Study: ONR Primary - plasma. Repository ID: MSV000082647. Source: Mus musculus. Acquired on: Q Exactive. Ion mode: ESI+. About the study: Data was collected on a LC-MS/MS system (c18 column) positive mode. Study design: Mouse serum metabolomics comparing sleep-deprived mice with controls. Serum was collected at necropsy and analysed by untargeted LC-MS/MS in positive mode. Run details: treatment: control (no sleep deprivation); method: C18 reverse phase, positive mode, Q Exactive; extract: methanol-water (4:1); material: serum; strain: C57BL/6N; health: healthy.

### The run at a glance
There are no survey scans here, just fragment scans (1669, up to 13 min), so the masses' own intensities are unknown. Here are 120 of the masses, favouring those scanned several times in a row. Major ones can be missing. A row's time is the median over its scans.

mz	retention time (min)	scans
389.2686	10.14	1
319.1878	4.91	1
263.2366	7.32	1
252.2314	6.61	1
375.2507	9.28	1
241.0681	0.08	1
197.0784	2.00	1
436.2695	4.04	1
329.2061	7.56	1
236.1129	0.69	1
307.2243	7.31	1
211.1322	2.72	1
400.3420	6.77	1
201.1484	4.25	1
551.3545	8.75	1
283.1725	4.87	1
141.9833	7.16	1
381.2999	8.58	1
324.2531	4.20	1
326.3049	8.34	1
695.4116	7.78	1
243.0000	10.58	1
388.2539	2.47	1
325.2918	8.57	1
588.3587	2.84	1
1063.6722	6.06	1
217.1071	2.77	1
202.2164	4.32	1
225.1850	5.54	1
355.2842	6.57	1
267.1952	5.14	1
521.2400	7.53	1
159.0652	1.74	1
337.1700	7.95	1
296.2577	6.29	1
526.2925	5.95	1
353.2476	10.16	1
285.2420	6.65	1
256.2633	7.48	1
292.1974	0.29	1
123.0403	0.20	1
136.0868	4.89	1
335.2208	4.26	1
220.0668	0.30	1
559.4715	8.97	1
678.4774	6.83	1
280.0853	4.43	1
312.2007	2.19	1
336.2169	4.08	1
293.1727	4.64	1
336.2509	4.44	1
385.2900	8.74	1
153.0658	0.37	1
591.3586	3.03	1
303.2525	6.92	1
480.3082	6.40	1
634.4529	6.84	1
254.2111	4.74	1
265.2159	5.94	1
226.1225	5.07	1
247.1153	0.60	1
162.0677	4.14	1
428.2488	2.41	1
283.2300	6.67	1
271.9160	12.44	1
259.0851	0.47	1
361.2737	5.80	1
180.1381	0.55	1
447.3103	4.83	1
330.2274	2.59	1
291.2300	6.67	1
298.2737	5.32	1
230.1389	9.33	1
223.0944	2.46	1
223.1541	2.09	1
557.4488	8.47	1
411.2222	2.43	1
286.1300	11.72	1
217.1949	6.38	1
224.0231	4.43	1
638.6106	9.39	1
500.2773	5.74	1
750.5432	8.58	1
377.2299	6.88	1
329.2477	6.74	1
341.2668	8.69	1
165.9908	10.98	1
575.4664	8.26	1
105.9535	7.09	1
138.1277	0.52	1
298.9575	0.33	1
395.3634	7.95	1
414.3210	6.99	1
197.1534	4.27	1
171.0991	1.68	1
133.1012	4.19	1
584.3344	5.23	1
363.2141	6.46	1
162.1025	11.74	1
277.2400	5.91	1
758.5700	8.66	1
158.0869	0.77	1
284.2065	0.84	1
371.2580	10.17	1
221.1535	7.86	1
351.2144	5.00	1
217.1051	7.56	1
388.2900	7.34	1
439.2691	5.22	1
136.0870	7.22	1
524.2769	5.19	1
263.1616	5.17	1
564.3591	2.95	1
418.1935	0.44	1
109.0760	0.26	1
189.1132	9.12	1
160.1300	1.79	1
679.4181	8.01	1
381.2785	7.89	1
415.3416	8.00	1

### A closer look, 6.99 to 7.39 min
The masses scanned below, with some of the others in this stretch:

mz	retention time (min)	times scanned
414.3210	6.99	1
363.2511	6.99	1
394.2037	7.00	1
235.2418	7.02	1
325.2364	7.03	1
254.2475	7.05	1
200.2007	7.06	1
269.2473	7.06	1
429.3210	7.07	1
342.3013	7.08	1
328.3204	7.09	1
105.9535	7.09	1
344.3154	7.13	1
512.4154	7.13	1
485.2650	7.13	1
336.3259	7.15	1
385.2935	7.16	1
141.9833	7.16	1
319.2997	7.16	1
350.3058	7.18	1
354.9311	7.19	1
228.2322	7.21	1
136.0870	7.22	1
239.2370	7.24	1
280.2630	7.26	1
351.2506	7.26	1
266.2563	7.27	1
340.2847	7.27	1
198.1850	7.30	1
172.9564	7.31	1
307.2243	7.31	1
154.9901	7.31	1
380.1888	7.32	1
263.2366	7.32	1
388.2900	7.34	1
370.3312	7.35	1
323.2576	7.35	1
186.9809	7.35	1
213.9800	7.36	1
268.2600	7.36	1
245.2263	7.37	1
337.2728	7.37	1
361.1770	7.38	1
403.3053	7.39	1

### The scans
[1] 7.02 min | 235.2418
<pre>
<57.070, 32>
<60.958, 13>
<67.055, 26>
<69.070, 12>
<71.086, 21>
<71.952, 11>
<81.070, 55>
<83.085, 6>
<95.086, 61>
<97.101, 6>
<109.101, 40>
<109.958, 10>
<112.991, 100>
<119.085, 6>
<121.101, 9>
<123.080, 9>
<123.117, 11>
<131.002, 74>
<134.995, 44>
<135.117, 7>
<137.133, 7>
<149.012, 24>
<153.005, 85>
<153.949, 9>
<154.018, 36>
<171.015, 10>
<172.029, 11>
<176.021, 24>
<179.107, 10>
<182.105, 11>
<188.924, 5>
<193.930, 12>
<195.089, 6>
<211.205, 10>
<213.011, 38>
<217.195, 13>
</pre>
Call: The ion is C17H31+. This scan alone may not settle the call. Some main peaks are unassigned, so the spectrum may be mixed.

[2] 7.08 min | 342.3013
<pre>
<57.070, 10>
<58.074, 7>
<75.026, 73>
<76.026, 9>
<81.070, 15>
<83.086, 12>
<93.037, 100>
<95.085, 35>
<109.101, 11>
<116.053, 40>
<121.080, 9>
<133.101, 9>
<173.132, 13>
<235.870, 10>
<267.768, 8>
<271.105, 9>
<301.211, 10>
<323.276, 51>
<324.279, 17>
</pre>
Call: Fragments with one fitting formula: 133.101 C10H13+, 109.101 C8H13+, 95.085 C7H11+, 83.086 C6H11+, 81.070 C6H9+, 57.070 C4H9+.

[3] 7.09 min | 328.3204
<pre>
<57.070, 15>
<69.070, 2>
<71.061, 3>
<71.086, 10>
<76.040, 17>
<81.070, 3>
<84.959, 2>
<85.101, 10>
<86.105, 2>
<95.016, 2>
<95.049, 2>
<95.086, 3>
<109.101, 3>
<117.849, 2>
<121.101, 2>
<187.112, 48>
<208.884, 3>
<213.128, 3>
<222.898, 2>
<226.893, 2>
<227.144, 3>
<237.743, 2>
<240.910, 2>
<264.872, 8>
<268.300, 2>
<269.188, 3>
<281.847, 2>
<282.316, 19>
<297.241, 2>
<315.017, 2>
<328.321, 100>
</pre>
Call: C20H42NO2+; most likely C20H41NO2 as [M+H]+. No structure assigned. Confidence 0.95. Likely class: Carboxylic acids and derivatives.
Peak formulas, by exact mass:
- 57.070 C4H9+
- 69.070 C5H9+
- 71.086 C5H11+
- 76.040 C2H6NO2+
- 81.070 C6H9+
- 85.101 C6H13+
- 95.049 C6H7O+
- 95.086 C7H11+
- 109.101 C8H13+
- 121.101 C9H13+
- 282.316 C19H40N+ loss of CH2O2
- 328.321 C20H42NO2+ precursor
Ranked candidates for C20H41NO2 [M+H]+:
- 2-(octadecylamino)acetic acid, CCCCCCCCCCCCCCCCCCNCC(=O)O 0.21
- not listed 0.79

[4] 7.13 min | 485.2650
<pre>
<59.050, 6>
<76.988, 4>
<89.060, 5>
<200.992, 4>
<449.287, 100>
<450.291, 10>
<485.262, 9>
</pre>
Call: Fragments with one fitting formula: 89.060 C4H9O2+, 59.050 C3H7O+.

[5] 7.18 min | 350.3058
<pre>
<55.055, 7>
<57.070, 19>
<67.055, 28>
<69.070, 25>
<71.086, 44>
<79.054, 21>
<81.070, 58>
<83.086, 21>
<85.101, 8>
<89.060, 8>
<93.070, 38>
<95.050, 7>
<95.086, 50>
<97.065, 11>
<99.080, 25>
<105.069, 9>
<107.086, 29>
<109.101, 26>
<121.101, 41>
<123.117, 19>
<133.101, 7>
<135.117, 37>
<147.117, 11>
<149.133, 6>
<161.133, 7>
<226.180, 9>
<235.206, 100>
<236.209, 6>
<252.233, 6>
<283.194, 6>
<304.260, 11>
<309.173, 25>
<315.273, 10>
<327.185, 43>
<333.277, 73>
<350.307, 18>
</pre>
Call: The ion is C22H40NO2+. Confidence 1.00.
Peak formulas, by exact mass:
- 55.055 C4H7+
- 57.070 C4H9+
- 67.055 C5H7+
- 69.070 C5H9+
- 71.086 C5H11+
- 79.054 C6H7+
- 81.070 C6H9+
- 83.086 C6H11+
- 85.101 C6H13+
- 93.070 C7H9+
- 95.050 C6H7O+
- 95.086 C7H11+
- 97.065 C6H9O+
- 99.080 C6H11O+
- 105.069 C8H9+
- 107.086 C8H11+
- 109.101 C8H13+
- 121.101 C9H13+
- 123.117 C9H15+
- 133.101 C10H13+
- 135.117 C10H15+
- 147.117 C11H15+
- 149.133 C11H17+
- 161.133 C12H17+
- 226.180 C13H24NO2+
- 235.206 C16H27O+
- 252.233 C16H30NO+ loss of C6H10O
- 350.307 C22H40NO2+ precursor

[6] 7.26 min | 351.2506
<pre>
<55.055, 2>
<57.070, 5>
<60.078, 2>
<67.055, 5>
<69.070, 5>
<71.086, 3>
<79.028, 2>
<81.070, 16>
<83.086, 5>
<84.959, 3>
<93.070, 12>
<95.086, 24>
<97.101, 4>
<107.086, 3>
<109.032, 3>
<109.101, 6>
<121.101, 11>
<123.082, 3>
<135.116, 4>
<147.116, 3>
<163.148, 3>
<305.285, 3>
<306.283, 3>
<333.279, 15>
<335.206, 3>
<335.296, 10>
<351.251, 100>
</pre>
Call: The ion is C19H36NaO4+. This ion alone may not settle the call. Confidence 0.93.
Peak formulas, by exact mass:
- 55.055 C4H7+
- 57.070 C4H9+
- 67.055 C5H7+
- 69.070 C5H9+
- 71.086 C5H11+
- 81.070 C6H9+
- 83.086 C6H11+
- 93.070 C7H9+
- 95.086 C7H11+
- 97.101 C7H13+
- 107.086 C8H11+
- 109.101 C8H13+
- 121.101 C9H13+
- 135.116 C10H15+
- 147.116 C11H15+
- 163.148 C12H19+
- 351.251 C19H36NaO4+ precursor

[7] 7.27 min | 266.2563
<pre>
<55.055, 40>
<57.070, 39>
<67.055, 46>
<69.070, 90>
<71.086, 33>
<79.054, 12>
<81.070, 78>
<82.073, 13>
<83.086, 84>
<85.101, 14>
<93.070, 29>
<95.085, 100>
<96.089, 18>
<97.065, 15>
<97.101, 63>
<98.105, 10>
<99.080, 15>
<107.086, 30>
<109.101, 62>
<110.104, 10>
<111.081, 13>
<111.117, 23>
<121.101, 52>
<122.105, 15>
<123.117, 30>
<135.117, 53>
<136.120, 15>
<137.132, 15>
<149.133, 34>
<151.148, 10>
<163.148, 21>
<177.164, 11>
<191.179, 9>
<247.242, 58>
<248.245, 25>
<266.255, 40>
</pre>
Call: Tentatively the lipid FA 18:1 (C18H34O2, [M+H-H2O]+). The selected precursor is its M+1 isotope peak. Confidence 0.66.

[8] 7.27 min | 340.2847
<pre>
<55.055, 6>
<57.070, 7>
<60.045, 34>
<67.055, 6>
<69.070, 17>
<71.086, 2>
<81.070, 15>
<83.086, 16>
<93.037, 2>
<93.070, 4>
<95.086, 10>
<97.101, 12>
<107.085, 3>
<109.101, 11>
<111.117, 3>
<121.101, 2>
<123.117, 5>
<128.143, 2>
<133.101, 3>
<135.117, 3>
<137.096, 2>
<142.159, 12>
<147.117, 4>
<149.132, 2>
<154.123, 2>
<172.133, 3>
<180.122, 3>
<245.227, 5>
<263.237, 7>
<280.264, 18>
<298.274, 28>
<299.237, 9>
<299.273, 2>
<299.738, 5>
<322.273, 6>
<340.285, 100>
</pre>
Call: C20H38NO3+; most likely C20H37NO3 as [M+H]+. No structure assigned. Confidence 0.79. Likely class: Fatty Acyls.
Peak formulas, by exact mass:
- 55.055 C4H7+
- 57.070 C4H9+
- 60.045 C2H6NO+
- 67.055 C5H7+
- 69.070 C5H9+
- 71.086 C5H11+
- 81.070 C6H9+
- 83.086 C6H11+
- 93.070 C7H9+
- 95.086 C7H11+
- 97.101 C7H13+
- 107.085 C8H11+
- 109.101 C8H13+
- 111.117 C8H15+
- 121.101 C9H13+
- 123.117 C9H15+
- 128.143 C8H18N+
- 133.101 C10H13+
- 135.117 C10H15+
- 137.096 C9H13O+
- 142.159 C9H20N+
- 147.117 C11H15+
- 149.132 C11H17+
- 154.123 C9H16NO+
- 172.133 C9H18NO2+
- 245.227 C18H29+
- 263.237 C18H31O+ loss of C2H7NO2
- 280.264 C18H34NO+ loss of C2H4O2
- 298.274 C18H36NO2+ loss of C2H2O
- 340.285 C20H38NO3+ precursor

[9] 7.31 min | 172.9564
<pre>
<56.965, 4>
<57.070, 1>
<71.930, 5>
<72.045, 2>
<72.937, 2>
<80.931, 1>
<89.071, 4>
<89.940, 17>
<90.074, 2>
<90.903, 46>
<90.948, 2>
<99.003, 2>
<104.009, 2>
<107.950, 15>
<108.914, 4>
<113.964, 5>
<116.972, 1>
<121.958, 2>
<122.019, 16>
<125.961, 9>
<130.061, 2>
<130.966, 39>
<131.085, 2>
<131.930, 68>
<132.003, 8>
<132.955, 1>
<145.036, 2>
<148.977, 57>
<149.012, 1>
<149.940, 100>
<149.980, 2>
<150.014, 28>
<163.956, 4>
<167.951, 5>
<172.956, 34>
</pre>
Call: Reads as inorganic or metal-containing ion. Confidence 0.80.

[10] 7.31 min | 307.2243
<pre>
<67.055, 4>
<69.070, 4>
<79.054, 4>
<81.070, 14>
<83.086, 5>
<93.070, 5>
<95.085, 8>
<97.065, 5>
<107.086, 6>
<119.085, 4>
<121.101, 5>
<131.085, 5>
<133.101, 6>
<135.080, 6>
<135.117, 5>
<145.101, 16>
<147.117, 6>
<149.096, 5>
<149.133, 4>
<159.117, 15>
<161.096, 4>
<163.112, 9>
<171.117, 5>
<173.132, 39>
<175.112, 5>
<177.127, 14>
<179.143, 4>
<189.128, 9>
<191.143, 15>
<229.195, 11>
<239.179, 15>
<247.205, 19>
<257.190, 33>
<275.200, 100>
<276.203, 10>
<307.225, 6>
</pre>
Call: Fragments with one fitting formula: 107.086 C8H11+, 97.065 C6H9O+, 95.085 C7H11+, 83.086 C6H11+, 81.070 C6H9+.

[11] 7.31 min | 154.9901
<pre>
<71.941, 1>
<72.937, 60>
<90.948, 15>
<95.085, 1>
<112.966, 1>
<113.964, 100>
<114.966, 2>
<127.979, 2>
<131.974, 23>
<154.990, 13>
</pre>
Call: Reads as inorganic or metal-containing ion. Confidence 0.80.

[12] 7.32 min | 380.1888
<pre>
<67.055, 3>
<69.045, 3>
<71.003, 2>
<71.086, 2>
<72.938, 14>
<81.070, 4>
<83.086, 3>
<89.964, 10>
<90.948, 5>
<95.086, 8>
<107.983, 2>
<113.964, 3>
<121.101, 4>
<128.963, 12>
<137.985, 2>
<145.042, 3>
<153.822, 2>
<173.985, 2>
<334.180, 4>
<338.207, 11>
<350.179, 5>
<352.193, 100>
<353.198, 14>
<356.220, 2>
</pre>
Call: Losses from the precursor: CO to 352.193. Fragments with one fitting formula: 95.086 C7H11+. Candidate ion formulas, none certain: C20H30NO4S+ 0.29.

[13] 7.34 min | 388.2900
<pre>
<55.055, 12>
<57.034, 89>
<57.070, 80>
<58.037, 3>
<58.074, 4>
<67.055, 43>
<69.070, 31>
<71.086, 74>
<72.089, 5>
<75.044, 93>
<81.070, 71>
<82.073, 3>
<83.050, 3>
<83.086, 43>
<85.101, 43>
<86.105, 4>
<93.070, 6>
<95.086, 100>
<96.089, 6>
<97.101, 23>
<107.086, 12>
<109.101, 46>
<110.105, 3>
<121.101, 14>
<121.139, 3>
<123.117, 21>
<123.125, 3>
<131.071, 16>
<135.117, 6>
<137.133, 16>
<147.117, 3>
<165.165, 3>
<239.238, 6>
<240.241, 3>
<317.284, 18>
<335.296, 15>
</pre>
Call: Fragments with one fitting formula: 137.133 C10H17+, 135.117 C10H15+, 131.071 C6H11O3+, 123.117 C9H15+, 121.101 C9H13+, 109.101 C8H13+, 107.086 C8H11+, 97.101 C7H13+, 95.086 C7H11+, 93.070 C7H9+, 85.101 C6H13+, 83.086 C6H11+, 81.070 C6H9+, 75.044 C3H7O2+, 71.086 C5H11+, 69.070 C5H9+, 67.055 C5H7+, 57.070 C4H9+, 57.034 C3H5O+, 55.055 C4H7+.

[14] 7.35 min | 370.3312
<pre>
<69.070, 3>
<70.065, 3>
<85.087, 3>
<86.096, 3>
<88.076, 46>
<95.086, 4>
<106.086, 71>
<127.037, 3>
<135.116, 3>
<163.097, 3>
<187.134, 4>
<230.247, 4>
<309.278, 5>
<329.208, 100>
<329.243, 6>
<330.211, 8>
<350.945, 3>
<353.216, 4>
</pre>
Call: The ion is C22H44NO3+. Confidence 1.00. Likely class: Fatty Acyls.
Peak formulas, by exact mass:
- 88.076 C4H10NO+
- 95.086 C7H11+
- 106.086 C4H12NO2+
- 309.278 C20H37O2+ loss of C2H7NO

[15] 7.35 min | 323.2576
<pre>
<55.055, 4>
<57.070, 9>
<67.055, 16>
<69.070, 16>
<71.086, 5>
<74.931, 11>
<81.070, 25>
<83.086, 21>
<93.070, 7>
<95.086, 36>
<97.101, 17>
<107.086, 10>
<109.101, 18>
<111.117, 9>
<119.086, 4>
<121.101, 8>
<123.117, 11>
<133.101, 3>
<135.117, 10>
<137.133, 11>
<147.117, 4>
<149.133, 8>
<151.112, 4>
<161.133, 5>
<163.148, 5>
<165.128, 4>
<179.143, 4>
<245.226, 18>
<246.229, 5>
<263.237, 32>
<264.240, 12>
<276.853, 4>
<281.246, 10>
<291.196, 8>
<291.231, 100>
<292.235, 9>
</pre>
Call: The ion is C20H35O3+. Confidence 1.00.
Peak formulas, by exact mass:
- 57.070 C4H9+
- 67.055 C5H7+
- 69.070 C5H9+
- 71.086 C5H11+
- 81.070 C6H9+
- 83.086 C6H11+
- 93.070 C7H9+
- 95.086 C7H11+
- 97.101 C7H13+
- 107.086 C8H11+
- 109.101 C8H13+
- 111.117 C8H15+
- 119.086 C9H11+
- 121.101 C9H13+
- 123.117 C9H15+
- 135.117 C10H15+
- 137.133 C10H17+
- 147.117 C11H15+
- 149.133 C11H17+
- 151.112 C10H15O+
- 161.133 C12H17+
- 163.148 C12H19+
- 179.143 C12H19O+
- 245.226 C18H29+ loss of C2H6O3
- 263.237 C18H31O+ loss of C2H4O2
- 291.231 C19H31O2+ loss of CH4O

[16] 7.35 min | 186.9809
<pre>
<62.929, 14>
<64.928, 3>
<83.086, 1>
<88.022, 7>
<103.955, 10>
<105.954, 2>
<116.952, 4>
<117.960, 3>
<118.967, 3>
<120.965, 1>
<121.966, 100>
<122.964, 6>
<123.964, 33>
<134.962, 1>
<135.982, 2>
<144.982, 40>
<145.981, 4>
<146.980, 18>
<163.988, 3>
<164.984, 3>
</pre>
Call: Reads as inorganic or metal-containing ion. Confidence 0.80.

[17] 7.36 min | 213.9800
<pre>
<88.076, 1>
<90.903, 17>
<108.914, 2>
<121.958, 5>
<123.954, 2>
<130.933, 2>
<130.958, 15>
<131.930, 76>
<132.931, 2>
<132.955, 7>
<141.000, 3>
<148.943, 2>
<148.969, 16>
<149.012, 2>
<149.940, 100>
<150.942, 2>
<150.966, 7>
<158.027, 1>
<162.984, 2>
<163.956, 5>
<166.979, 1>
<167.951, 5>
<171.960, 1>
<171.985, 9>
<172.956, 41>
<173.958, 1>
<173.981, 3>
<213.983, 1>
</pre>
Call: Reads as inorganic or metal-containing ion. Confidence 0.80.

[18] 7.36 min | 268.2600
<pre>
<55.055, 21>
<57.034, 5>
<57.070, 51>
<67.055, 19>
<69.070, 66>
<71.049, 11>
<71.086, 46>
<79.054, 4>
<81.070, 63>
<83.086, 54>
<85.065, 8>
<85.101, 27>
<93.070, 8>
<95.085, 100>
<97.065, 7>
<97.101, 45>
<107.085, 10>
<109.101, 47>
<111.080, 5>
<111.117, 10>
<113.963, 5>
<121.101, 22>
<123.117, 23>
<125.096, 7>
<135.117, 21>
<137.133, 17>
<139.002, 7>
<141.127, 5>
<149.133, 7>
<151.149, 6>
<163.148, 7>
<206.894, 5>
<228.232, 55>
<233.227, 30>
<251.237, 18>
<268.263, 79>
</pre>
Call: Fragments with one fitting formula: 67.055 C5H7+, 57.070 C4H9+, 55.055 C4H7+.

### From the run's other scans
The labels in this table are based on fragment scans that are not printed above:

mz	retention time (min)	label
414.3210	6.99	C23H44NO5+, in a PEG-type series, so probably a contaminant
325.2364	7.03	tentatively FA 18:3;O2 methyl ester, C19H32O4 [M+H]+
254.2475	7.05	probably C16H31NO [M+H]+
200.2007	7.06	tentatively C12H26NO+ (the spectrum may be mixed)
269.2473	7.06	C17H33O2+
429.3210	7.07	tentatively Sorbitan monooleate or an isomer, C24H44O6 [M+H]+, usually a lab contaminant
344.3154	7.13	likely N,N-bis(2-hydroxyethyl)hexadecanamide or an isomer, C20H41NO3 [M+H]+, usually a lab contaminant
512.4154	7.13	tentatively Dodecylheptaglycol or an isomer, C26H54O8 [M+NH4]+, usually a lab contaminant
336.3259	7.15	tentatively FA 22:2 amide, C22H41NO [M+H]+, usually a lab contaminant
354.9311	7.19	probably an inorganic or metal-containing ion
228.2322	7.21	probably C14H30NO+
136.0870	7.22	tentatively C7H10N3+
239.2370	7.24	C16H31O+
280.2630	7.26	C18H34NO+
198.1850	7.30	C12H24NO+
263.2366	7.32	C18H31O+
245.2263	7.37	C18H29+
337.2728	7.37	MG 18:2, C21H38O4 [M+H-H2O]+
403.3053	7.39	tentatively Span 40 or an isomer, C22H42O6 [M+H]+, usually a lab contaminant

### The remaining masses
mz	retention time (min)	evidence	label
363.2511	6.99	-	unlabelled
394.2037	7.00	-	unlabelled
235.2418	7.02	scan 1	probably C17H31+ (the spectrum may be mixed)
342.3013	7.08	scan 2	unlabelled
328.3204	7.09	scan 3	probably C20H41NO2 [M+H]+
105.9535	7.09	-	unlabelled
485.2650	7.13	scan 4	unlabelled
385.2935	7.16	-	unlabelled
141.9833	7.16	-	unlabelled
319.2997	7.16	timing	probably [M+H-NH3]+ of the molecule that gives 336.3259 (tentatively FA 22:2 amide), usually a lab contaminant
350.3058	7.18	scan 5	C22H40NO2+
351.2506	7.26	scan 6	probably C19H36NaO4+
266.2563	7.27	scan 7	perhaps an isotope peak of C18H33O+
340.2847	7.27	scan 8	probably C20H37NO3 [M+H]+
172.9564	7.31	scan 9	probably an inorganic or metal-containing ion
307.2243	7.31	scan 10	unlabelled
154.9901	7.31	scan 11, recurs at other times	probably an inorganic or metal-containing ion (perhaps background, or a peak's tail)
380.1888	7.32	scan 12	unlabelled
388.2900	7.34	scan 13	unlabelled
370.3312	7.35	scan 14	C22H44NO3+
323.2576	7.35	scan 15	C20H35O3+
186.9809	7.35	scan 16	probably an inorganic or metal-containing ion
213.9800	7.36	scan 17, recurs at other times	probably an inorganic or metal-containing ion (perhaps background, or a peak's tail)
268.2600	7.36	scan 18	unlabelled
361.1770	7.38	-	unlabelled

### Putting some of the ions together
- At 7.15 min, 2 masses probably come from one molecule, tentatively FA 22:2 amide (C22H41NO), usually a lab contaminant: 336.3259 [M+H]+ and 319.2997 [M+H-NH3]+.